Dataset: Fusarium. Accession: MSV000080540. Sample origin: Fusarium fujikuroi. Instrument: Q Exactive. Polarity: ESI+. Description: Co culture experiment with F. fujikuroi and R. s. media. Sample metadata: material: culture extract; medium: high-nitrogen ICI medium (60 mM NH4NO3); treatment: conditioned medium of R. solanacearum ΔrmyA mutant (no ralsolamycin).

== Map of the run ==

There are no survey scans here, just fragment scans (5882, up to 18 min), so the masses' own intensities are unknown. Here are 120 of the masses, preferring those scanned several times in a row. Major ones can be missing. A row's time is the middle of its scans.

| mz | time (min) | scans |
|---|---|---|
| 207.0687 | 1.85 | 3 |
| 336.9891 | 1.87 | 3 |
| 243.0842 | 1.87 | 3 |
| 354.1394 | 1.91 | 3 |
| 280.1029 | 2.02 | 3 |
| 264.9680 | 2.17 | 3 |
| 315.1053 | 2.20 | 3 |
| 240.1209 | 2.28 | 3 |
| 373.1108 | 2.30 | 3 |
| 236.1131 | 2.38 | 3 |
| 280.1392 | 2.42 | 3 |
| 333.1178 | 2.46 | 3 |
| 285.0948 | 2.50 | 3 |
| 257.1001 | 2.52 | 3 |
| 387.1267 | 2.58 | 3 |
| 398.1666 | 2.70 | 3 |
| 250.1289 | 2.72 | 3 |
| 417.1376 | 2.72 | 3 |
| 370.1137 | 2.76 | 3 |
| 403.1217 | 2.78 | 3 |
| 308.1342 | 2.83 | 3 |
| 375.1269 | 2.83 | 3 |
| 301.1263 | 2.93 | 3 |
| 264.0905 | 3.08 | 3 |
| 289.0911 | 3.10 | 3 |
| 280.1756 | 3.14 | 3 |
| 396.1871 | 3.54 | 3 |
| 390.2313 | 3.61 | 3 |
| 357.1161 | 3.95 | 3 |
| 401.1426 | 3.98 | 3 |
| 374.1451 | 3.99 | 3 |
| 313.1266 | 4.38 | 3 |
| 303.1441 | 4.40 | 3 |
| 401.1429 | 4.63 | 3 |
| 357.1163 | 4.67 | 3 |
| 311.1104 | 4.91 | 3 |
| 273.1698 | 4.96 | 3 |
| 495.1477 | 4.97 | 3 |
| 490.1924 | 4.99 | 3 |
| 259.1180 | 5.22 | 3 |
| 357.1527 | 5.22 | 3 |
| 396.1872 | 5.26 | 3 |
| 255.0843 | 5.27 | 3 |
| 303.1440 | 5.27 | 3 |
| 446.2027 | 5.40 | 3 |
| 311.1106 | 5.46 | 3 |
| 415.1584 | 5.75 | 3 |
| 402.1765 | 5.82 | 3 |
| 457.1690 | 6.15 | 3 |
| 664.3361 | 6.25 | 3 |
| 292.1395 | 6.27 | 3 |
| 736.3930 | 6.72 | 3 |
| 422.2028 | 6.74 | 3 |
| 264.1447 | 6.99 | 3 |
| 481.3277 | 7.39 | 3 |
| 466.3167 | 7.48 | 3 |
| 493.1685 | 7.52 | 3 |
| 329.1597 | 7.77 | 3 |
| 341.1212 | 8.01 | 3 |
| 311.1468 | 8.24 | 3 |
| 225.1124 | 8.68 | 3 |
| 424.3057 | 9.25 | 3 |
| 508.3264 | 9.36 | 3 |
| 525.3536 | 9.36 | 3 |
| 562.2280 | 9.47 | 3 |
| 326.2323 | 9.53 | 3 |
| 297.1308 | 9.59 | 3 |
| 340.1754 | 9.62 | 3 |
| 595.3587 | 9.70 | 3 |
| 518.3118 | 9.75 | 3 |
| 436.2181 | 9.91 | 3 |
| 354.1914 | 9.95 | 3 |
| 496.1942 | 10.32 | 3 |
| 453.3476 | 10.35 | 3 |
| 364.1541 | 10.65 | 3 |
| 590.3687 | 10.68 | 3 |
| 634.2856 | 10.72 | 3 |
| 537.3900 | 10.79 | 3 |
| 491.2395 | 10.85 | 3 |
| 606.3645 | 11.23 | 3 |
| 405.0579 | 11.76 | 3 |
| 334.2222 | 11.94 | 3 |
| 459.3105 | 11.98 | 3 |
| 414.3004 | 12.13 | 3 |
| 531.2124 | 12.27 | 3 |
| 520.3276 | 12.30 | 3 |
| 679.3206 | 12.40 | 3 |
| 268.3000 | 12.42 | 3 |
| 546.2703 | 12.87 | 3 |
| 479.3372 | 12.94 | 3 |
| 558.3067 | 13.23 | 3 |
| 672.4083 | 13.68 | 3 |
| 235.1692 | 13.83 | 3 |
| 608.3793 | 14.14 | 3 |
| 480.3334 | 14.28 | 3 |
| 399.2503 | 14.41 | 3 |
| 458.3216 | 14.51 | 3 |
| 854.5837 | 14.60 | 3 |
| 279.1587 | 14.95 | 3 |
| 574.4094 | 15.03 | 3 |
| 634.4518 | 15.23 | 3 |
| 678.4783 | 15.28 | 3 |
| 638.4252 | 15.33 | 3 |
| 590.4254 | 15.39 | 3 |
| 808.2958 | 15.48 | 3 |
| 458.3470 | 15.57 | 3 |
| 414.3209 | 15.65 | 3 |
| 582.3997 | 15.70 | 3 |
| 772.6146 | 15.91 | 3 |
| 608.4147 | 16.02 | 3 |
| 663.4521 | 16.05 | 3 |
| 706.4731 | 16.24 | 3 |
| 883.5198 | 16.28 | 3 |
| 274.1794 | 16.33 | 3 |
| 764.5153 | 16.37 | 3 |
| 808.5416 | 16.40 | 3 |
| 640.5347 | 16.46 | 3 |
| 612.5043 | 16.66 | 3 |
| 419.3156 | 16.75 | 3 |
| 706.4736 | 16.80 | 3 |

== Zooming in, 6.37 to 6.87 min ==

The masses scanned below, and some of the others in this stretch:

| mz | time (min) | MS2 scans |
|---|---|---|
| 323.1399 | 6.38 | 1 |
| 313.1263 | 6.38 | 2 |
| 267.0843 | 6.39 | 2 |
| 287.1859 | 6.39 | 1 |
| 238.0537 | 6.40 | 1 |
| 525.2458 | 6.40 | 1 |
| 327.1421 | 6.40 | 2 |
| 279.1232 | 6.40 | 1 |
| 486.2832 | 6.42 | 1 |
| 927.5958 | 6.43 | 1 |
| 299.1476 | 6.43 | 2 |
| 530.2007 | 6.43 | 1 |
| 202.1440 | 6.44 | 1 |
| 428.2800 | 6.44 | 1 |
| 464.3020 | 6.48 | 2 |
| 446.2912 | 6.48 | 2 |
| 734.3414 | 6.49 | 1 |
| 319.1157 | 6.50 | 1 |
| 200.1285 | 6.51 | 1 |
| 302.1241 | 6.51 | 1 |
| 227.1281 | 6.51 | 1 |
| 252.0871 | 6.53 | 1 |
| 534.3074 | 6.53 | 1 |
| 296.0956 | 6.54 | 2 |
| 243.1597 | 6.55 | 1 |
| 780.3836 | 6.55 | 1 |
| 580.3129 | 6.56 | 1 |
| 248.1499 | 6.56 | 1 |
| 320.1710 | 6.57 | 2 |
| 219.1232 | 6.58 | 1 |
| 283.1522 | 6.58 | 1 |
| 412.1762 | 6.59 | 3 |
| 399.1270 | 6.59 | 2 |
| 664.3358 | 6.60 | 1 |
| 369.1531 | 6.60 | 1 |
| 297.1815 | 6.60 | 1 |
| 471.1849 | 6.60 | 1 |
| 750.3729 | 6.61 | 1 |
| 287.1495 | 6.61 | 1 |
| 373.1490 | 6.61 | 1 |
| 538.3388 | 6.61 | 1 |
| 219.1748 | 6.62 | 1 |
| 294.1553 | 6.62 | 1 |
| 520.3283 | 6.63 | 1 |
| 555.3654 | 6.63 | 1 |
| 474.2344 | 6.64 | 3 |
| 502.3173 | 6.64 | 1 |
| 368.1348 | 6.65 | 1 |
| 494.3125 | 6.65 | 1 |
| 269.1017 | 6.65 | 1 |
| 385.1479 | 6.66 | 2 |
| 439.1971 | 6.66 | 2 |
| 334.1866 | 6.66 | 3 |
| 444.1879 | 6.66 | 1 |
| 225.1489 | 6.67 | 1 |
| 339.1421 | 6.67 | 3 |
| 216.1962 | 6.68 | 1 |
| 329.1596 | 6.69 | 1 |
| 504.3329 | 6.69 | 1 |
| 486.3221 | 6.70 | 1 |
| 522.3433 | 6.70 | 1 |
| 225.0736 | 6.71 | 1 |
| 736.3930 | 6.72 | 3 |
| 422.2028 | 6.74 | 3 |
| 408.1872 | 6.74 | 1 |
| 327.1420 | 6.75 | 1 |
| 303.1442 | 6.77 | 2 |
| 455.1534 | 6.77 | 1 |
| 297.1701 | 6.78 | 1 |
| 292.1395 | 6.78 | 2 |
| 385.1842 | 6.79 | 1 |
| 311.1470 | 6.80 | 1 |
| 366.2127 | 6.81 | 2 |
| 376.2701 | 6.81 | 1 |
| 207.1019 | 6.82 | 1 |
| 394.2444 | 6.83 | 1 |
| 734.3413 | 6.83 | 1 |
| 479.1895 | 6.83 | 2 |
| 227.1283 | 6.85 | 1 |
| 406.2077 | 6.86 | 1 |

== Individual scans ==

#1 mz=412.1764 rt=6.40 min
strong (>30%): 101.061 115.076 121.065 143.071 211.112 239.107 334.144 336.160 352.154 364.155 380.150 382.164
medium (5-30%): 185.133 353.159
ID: Probably not a sample metabolite as such: calcium adduct ion, CaC16H35NO6Cl+.

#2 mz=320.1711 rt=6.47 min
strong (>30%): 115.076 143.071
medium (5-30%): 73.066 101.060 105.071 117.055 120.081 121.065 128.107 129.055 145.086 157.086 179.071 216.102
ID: Ion C14H26NO7+, likely [M+NH4]+ of C14H22O7; structure open. This scan alone may not settle the call.
Peak assignments:
73.066 C4H9O+
101.060 C5H9O2+
105.071 C8H9+
115.076 C6H11O2+
117.055 C5H9O3+
121.065 C8H9O+
129.055 C6H9O3+
145.086 C7H13O3+
157.086 C8H13O3+
216.102 C13H14NO2+

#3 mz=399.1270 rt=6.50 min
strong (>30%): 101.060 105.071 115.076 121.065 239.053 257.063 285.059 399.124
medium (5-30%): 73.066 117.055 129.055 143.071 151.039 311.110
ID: Formula candidates: C18H22F2N2O4P+ 0.55; C16H24NaO10+ 0.14. Top candidate: [M+H]+ of C18H21F2N2O4P. Under C18H22F2N2O4P+: assigned product ions: 121.065 C8H9O+, 73.066 C4H9O+. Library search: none.

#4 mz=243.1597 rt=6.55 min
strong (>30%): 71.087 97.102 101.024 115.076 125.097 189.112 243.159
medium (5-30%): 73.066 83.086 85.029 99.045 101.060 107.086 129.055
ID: Neutral losses: C6H10O4 to 97.102. Low-mass fragments fit 107.086 C8H11+, 101.060 C5H9O2+, 101.024 C4H5O3+, 99.045 C5H7O2+, 97.102 C7H13+, 85.029 C4H5O2+, 83.086 C6H11+, 73.066 C4H9O+, 71.087 C5H11+. No confident formula. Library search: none.

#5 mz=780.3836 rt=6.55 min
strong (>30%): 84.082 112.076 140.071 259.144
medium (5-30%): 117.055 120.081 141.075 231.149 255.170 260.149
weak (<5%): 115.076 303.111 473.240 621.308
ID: Low-mass fragments fit 120.081 C8H10N+, 117.055 C5H9O3+, 84.082 C5H10N+. Often a marker: 84.082 (lysine or pipecolate immonium); isomers are possible. No confident formula. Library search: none.

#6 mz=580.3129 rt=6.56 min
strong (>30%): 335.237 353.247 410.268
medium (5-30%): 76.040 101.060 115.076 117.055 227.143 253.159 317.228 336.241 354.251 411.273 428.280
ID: Low-mass fragments fit 117.055 C5H9O3+, 101.060 C5H9O2+, 76.040 C2H6NO2+. Formula candidates: C30H46NO10+ 0.22. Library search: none.

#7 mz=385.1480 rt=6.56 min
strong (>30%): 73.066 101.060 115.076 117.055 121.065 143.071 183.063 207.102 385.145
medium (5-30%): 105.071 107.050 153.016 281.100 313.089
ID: Low-mass fragments fit 117.055 C5H9O3+, 105.071 C8H9+, 101.060 C5H9O2+, 73.066 C4H9O+. No confident formula. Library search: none.

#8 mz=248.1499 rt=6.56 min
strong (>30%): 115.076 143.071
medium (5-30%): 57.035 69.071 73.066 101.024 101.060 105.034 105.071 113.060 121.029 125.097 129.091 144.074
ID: Tentative composition C11H22NO5+.
Peak assignments:
57.035 C3H5O+
69.071 C5H9+
73.066 C4H9O+
101.024 C4H5O3+
101.060 C5H9O2+
105.034 C7H5O+
105.071 C8H9+
113.060 C6H9O2+
115.076 C6H11O2+
121.029 C7H5O2+
125.097 C8H13O+
129.091 C7H13O2+

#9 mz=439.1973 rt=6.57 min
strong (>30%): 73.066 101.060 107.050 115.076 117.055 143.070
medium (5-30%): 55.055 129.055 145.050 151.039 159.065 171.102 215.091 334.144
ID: Formula candidates: C22H31O9+ 0.64; C23H27N4O5+ 0.14. Top candidate: [M+H]+ of C22H30O9. Under C22H31O9+: assigned ions: 215.091 C10H15O5+, 171.102 C9H15O3+, 159.065 C7H11O4+, 151.039 C8H7O3+, 145.050 C6H9O4+, 129.055 C6H9O3+, 117.055 C5H9O3+, 115.076 C6H11O2+, 107.050 C7H7O+, 101.060 C5H9O2+, 73.066 C4H9O+, 55.055 C4H7+. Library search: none.

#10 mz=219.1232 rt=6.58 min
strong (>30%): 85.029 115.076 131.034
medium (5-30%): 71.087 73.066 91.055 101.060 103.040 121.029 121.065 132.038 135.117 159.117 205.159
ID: Tentative composition C10H19O5+.
Peak assignments:
71.087 C5H11+
73.066 C4H9O+
85.029 C4H5O2+
91.055 C7H7+
101.060 C5H9O2+
103.040 C4H7O3+
115.076 C6H11O2+
121.029 C7H5O2+
121.065 C8H9O+
131.034 C5H7O4+ loss of C5H12O

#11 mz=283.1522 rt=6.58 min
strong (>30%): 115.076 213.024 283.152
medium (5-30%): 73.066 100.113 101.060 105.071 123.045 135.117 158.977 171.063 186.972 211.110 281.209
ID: Low-mass fragments fit 105.071 C8H9+, 101.060 C5H9O2+, 100.113 C6H14N+, 73.066 C4H9O+. No confident formula. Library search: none.

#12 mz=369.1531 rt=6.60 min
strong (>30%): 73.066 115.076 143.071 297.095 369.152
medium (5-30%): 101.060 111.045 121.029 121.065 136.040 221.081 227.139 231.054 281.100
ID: Low-mass fragments fit 101.060 C5H9O2+, 73.066 C4H9O+. No confident formula. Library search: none.

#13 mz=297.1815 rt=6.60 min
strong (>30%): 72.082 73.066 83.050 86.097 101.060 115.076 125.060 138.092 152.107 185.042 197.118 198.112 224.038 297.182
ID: Tentative composition C15H25N2O4+.
Peak assignments:
72.082 C4H10N+
73.066 C4H9O+
83.050 C5H7O+
86.097 C5H12N+
101.060 C5H9O2+
115.076 C6H11O2+
125.060 C7H9O2+
138.092 C8H12NO+
152.107 C9H14NO+
197.118 C11H17O3+
198.112 C10H16NO3+ loss of C5H9NO
297.182 precursor

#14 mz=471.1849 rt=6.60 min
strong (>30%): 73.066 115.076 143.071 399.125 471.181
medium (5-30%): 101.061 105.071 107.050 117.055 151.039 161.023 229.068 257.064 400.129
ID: Low-mass fragments fit 117.055 C5H9O3+, 107.050 C7H7O+, 105.071 C8H9+, 101.061 C5H9O2+, 73.066 C4H9O+. No confident formula. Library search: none.

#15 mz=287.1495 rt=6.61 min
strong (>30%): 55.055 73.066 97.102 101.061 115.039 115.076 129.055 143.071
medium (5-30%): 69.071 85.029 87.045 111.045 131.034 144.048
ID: Formula candidates: C14H23O6+ 0.75. Top candidate: [M+H]+ of C14H22O6. Under C14H23O6+: assigned product ions: 131.034 C5H7O4+, 129.055 C6H9O3+, 115.076 C6H11O2+, 115.039 C5H7O3+, 111.045 C6H7O2+, 101.061 C5H9O2+, 97.102 C7H13+, 87.045 C4H7O2+, 85.029 C4H5O2+, 73.066 C4H9O+, 69.071 C5H9+, 55.055 C4H7+. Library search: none.

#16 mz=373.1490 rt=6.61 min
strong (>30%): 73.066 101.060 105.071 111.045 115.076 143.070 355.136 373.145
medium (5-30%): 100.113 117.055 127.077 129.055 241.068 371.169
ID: Low-mass fragments fit 127.077 C7H11O2+, 117.055 C5H9O3+, 105.071 C8H9+, 101.060 C5H9O2+, 100.113 C6H14N+, 73.066 C4H9O+. No confident formula. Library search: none.

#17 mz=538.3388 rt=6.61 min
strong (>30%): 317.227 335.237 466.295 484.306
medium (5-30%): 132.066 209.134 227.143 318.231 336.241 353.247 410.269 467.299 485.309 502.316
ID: Ion C29H48NO8+, likely [M+H]+ of C29H47NO8; structure open.

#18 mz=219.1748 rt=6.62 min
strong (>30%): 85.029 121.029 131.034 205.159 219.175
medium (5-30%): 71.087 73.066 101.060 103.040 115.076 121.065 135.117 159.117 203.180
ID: Tentative composition C15H23O+. This scan alone may not settle the call.

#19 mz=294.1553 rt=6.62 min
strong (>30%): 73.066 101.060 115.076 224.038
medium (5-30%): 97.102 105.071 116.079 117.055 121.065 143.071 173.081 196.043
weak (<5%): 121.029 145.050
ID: Low-mass fragments fit 117.055 C5H9O3+, 101.060 C5H9O2+, 97.102 C7H13+, 73.066 C4H9O+. No confident formula. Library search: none.

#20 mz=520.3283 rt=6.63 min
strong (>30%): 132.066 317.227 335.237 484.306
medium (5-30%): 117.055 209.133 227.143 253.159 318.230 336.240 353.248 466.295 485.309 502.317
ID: Appears at about the same time as scan 17, and the two masses fit one molecule, C29H47NO8, as [M+H]+ there and [M+H-H2O]+ here. So this ion is probably C29H46NO7+.
Peak assignments:
117.055 C5H9O3+
132.066 C5H10NO3+
209.133 C16H17+
227.143 C16H19O+
253.159 C18H21O+
353.248 C24H33O2+
466.295 C29H40NO4+ loss of 3 H2O
484.306 C29H42NO5+ loss of 2 H2O
502.317 C29H44NO6+ loss of H2O

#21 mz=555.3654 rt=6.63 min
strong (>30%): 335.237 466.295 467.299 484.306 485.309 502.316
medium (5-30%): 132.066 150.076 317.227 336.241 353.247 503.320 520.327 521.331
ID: Elutes with scan 17, and together they fit one molecule, C29H47NO8, as [M+H]+ there and [M+NH4]+ here. So this ion is probably C29H51N2O8+.
Candidates for C29H47NO8 [M+NH4]+, with the chance of each:
CC(CCC(=O)NCC(=O)OCC(O)CO)C1CCC2C3C(=O)CC4CC(O)CCC4(C)C3CC(O)C12C (in silico), p=0.16
not listed, p=0.84
Peak assignments:
132.066 C5H10NO3+
150.076 C5H12NO4+
353.247 C19H33N2O4+
466.295 C29H40NO4+
484.306 C29H42NO5+
502.316 C29H44NO6+ loss of 2 H2O + NH3
520.327 C29H46NO7+ loss of H2O + NH3

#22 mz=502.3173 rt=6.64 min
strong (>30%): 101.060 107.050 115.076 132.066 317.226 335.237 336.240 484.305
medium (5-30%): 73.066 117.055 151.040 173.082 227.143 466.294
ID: Elutes with scan 17, and the two masses fit one molecule, C29H47NO8, as [M+H]+ there and [M+H-2H2O]+ here. That would make the ion C29H44NO6+.
Peak assignments:
73.066 C4H9O+
101.060 C5H9O2+
107.050 C7H7O+
115.076 C6H11O2+
117.055 C5H9O3+
132.066 C5H10NO3+
151.040 C8H7O3+
173.082 C8H13O4+
227.143 C16H19O+
335.237 C24H31O+
466.294 C29H40NO4+ loss of 2 H2O
484.305 C29H42NO5+ loss of H2O

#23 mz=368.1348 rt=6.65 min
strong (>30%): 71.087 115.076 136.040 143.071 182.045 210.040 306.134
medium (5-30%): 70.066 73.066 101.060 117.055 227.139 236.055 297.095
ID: Low-mass fragments fit 117.055 C5H9O3+, 101.060 C5H9O2+, 73.066 C4H9O+, 71.087 C5H11+, 70.066 C4H8N+. Often a marker: 70.066 (proline immonium); isomers are possible. No confident formula. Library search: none.

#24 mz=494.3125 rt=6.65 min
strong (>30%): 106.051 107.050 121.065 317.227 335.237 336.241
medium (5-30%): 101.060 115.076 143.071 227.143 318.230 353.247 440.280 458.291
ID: Ion C27H44NO7+, likely [M+H]+ of C27H43NO7; structure open. Likely class: Steroids and steroid derivatives.
Peak assignments:
101.060 C5H9O2+
106.051 C3H8NO3+
107.050 C7H7O+
115.076 C6H11O2+
121.065 C8H9O+
227.143 C16H19O+
317.227 C24H29+
335.237 C24H31O+
353.247 C24H33O2+
440.280 C27H38NO4+ loss of 3 H2O
458.291 C27H40NO5+ loss of 2 H2O

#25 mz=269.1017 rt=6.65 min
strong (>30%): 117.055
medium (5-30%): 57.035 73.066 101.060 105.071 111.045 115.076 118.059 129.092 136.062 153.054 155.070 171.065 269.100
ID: Formula candidates: C13H17O6+ 0.75. Top candidate: [M+H]+ of C13H16O6. Under C13H17O6+: assigned product ions: 171.065 C8H11O4+, 155.070 C8H11O3+, 153.054 C8H9O3+, 129.092 C7H13O2+, 117.055 C5H9O3+, 115.076 C6H11O2+, 111.045 C6H7O2+, 105.071 C8H9+, 101.060 C5H9O2+, 73.066 C4H9O+, 57.035 C3H5O+. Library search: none.

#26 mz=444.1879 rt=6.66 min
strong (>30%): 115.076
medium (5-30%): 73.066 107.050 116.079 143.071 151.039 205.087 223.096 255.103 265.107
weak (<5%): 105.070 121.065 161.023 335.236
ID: Low-mass fragments fit 107.050 C7H7O+, 73.066 C4H9O+. No confident formula. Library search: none.

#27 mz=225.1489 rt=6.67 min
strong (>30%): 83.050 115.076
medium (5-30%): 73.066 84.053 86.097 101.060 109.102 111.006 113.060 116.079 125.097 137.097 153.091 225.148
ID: Tentative composition C13H21O3+.
Peak assignments:
73.066 C4H9O+
83.050 C5H7O+
101.060 C5H9O2+
109.102 C8H13+
113.060 C6H9O2+
115.076 C6H11O2+
125.097 C8H13O+
137.097 C9H13O+ loss of C4H8O2
153.091 C9H13O2+ loss of C4H8O
225.148 precursor

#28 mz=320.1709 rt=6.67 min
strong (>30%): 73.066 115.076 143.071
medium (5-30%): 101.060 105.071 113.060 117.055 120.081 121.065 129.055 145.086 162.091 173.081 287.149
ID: Ion C14H26NO7+, likely [M+NH4]+ of C14H22O7; structure open. This scan alone may not settle the call.
Peak assignments:
73.066 C4H9O+
101.060 C5H9O2+
105.071 C8H9+
113.060 C6H9O2+
115.076 C6H11O2+
117.055 C5H9O3+
121.065 C8H9O+
129.055 C6H9O3+
145.086 C7H13O3+
162.091 C10H12NO+
173.081 C8H13O4+

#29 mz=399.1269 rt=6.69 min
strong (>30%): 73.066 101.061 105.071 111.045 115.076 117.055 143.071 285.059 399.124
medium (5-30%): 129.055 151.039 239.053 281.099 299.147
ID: Low-mass fragments fit 117.055 C5H9O3+, 111.045 C6H7O2+, 105.071 C8H9+, 101.061 C5H9O2+, 73.066 C4H9O+. Formula candidates: C16H24NaO10+ 0.18; C22H23O5S+ 0.10. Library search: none.

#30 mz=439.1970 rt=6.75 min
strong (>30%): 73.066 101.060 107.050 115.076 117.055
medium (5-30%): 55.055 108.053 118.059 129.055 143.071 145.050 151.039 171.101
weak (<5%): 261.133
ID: Formula candidates: C22H31O9+ 0.59; C23H27N4O5+ 0.20. Top candidate: [M+H]+ of C22H30O9. Under C22H31O9+: fragment formulas: 261.133 C12H21O6+, 171.101 C9H15O3+, 151.039 C8H7O3+, 145.050 C6H9O4+, 129.055 C6H9O3+, 117.055 C5H9O3+, 115.076 C6H11O2+, 107.050 C7H7O+, 101.060 C5H9O2+, 73.066 C4H9O+, 55.055 C4H7+. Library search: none.

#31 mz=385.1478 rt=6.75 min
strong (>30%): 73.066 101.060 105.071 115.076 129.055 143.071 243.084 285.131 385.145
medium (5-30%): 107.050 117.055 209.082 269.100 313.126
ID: Low-mass fragments fit 117.055 C5H9O3+, 105.071 C8H9+, 101.060 C5H9O2+, 73.066 C4H9O+. Formula candidates: C16H26NaO9+ 0.13. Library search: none.

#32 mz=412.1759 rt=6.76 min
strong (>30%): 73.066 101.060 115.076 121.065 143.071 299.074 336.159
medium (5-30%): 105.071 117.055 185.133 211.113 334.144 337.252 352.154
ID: Formula candidates: C23H26NO6+ 0.60. Top candidate: [M+H]+ of C23H25NO6. Under C23H26NO6+: assigned product ions: 352.154 C21H22NO4+, 336.159 C21H22NO3+, 334.144 C21H20NO3+, 211.113 C15H15O+, 185.133 C14H17+, 121.065 C8H9O+, 117.055 C5H9O3+, 115.076 C6H11O2+, 105.071 C8H9+, 101.060 C5H9O2+, 73.066 C4H9O+. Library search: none.

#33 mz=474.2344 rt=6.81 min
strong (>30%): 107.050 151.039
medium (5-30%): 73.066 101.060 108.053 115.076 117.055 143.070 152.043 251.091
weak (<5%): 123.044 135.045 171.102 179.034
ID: Low-mass fragments fit 117.055 C5H9O3+, 101.060 C5H9O2+, 73.066 C4H9O+. No confident formula. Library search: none.

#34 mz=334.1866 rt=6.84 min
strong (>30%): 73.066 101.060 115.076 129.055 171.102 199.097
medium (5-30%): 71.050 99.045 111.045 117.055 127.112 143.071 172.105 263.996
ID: Formula candidates: C15H28NO7+ 0.69. Under C15H28NO7+: assigned ions: 199.097 C10H15O4+, 171.102 C9H15O3+, 129.055 C6H9O3+, 127.112 C8H15O+, 117.055 C5H9O3+, 115.076 C6H11O2+, 111.045 C6H7O2+, 101.060 C5H9O2+, 99.045 C5H7O2+, 73.066 C4H9O+, 71.050 C4H7O+. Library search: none.

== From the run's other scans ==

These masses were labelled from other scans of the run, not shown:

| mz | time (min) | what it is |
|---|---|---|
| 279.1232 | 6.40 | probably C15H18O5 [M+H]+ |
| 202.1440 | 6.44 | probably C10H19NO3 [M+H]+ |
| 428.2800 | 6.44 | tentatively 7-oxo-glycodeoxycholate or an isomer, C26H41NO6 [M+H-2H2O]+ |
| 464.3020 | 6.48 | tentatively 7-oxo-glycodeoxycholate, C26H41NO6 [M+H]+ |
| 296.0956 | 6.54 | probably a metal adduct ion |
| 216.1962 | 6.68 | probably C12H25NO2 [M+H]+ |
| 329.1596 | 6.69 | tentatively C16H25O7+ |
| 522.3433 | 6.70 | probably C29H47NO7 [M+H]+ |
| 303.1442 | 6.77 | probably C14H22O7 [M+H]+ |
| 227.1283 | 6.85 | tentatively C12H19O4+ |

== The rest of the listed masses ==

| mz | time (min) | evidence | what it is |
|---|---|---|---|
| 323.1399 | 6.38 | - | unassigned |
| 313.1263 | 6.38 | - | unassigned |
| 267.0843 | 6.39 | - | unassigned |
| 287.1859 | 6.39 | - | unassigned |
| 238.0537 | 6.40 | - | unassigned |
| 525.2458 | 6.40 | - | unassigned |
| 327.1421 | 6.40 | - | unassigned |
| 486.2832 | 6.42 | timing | probably [M+Na]+ of the molecule that gives 464.3020 (tentatively 7-oxo-glycodeoxycholate) |
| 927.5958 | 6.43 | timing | probably [2M+H]+ of the molecule that gives 464.3020 (tentatively 7-oxo-glycodeoxycholate) |
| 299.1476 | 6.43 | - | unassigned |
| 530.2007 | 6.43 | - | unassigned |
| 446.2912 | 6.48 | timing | probably [M+H-H2O]+ of the molecule that gives 464.3020 (tentatively 7-oxo-glycodeoxycholate) |
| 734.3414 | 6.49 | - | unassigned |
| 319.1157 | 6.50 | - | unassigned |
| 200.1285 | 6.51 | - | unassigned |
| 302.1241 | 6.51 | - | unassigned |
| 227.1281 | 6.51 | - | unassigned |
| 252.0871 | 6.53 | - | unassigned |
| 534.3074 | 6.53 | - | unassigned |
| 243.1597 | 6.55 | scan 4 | unassigned |
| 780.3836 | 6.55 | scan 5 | unassigned |
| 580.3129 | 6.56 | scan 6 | unassigned |
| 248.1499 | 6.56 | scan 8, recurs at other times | tentatively C11H22NO5+ (perhaps background, or a peak's tail) |
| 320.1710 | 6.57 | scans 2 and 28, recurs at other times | probably C14H22O7 [M+NH4]+ (perhaps background, or a peak's tail) |
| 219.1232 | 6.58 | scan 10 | tentatively C10H19O5+ |
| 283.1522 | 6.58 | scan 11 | unassigned |
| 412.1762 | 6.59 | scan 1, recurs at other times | probably a calcium adduct ion (perhaps background, or a peak's tail) |
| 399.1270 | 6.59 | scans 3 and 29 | unassigned |
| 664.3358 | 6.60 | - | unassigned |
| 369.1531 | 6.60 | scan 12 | unassigned |
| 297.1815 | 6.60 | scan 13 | tentatively C15H25N2O4+ |
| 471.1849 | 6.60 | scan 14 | unassigned |
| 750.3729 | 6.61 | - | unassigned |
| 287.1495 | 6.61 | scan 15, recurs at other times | unassigned (perhaps background, or a peak's tail) |
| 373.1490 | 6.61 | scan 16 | unassigned |
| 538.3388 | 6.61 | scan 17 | probably C29H47NO8 [M+H]+ |
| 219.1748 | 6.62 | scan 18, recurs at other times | tentatively C15H23O+ (perhaps background, or a peak's tail) |
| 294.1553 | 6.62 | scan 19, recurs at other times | unassigned (perhaps background, or a peak's tail) |
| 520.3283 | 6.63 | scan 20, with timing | probably [M+H-H2O]+ of the molecule that gives 538.3388 (C29H47NO8) |
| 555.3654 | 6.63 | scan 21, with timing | probably [M+NH4]+ of the molecule that gives 538.3388 (C29H47NO8) |
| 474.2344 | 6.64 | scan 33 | unassigned |
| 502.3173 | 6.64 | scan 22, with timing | probably [M+H-2H2O]+ of the molecule that gives 538.3388 (C29H47NO8) |
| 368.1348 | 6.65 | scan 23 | unassigned |
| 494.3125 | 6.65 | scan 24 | probably C27H43NO7 [M+H]+ |
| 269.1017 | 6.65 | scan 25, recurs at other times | unassigned (perhaps background, or a peak's tail) |
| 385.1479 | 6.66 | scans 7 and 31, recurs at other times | unassigned (perhaps background, or a peak's tail) |
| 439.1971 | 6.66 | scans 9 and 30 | unassigned |
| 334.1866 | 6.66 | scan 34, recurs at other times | unassigned (perhaps background, or a peak's tail) |
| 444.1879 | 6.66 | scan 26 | unassigned |
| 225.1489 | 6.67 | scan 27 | tentatively C13H21O3+ |
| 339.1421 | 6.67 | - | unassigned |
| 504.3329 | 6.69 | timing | probably [M+H-H2O]+ of the molecule that gives 522.3433 (C29H47NO7) |
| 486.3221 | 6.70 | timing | probably [M+H-2H2O]+ of the molecule that gives 522.3433 (C29H47NO7) |
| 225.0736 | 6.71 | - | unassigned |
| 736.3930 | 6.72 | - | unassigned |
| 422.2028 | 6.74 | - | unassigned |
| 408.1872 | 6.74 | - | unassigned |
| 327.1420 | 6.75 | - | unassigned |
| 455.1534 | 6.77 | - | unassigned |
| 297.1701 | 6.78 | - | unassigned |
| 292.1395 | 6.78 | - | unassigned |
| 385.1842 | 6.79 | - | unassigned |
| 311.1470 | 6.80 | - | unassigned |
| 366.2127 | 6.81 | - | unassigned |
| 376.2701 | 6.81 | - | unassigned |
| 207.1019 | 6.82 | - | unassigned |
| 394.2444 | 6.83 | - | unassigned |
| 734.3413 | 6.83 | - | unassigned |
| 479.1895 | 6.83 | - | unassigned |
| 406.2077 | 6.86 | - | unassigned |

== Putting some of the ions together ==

- At 6.48 min, 4 masses probably come from one molecule, tentatively 7-oxo-glycodeoxycholate (C26H41NO6): 464.3020 [M+H]+, 486.2832 [M+Na]+, 446.2912 [M+H-H2O]+ and 927.5958 [2M+H]+.
- At 6.61 min, 4 masses probably come from one molecule, C29H47NO8: 538.3388 [M+H]+, 555.3654 [M+NH4]+, 520.3283 [M+H-H2O]+ and 502.3173 [M+H-2H2O]+.
- At 6.70 min, 3 masses probably come from one molecule, C29H47NO7: 522.3433 [M+H]+, 504.3329 [M+H-H2O]+ and 486.3221 [M+H-2H2O]+.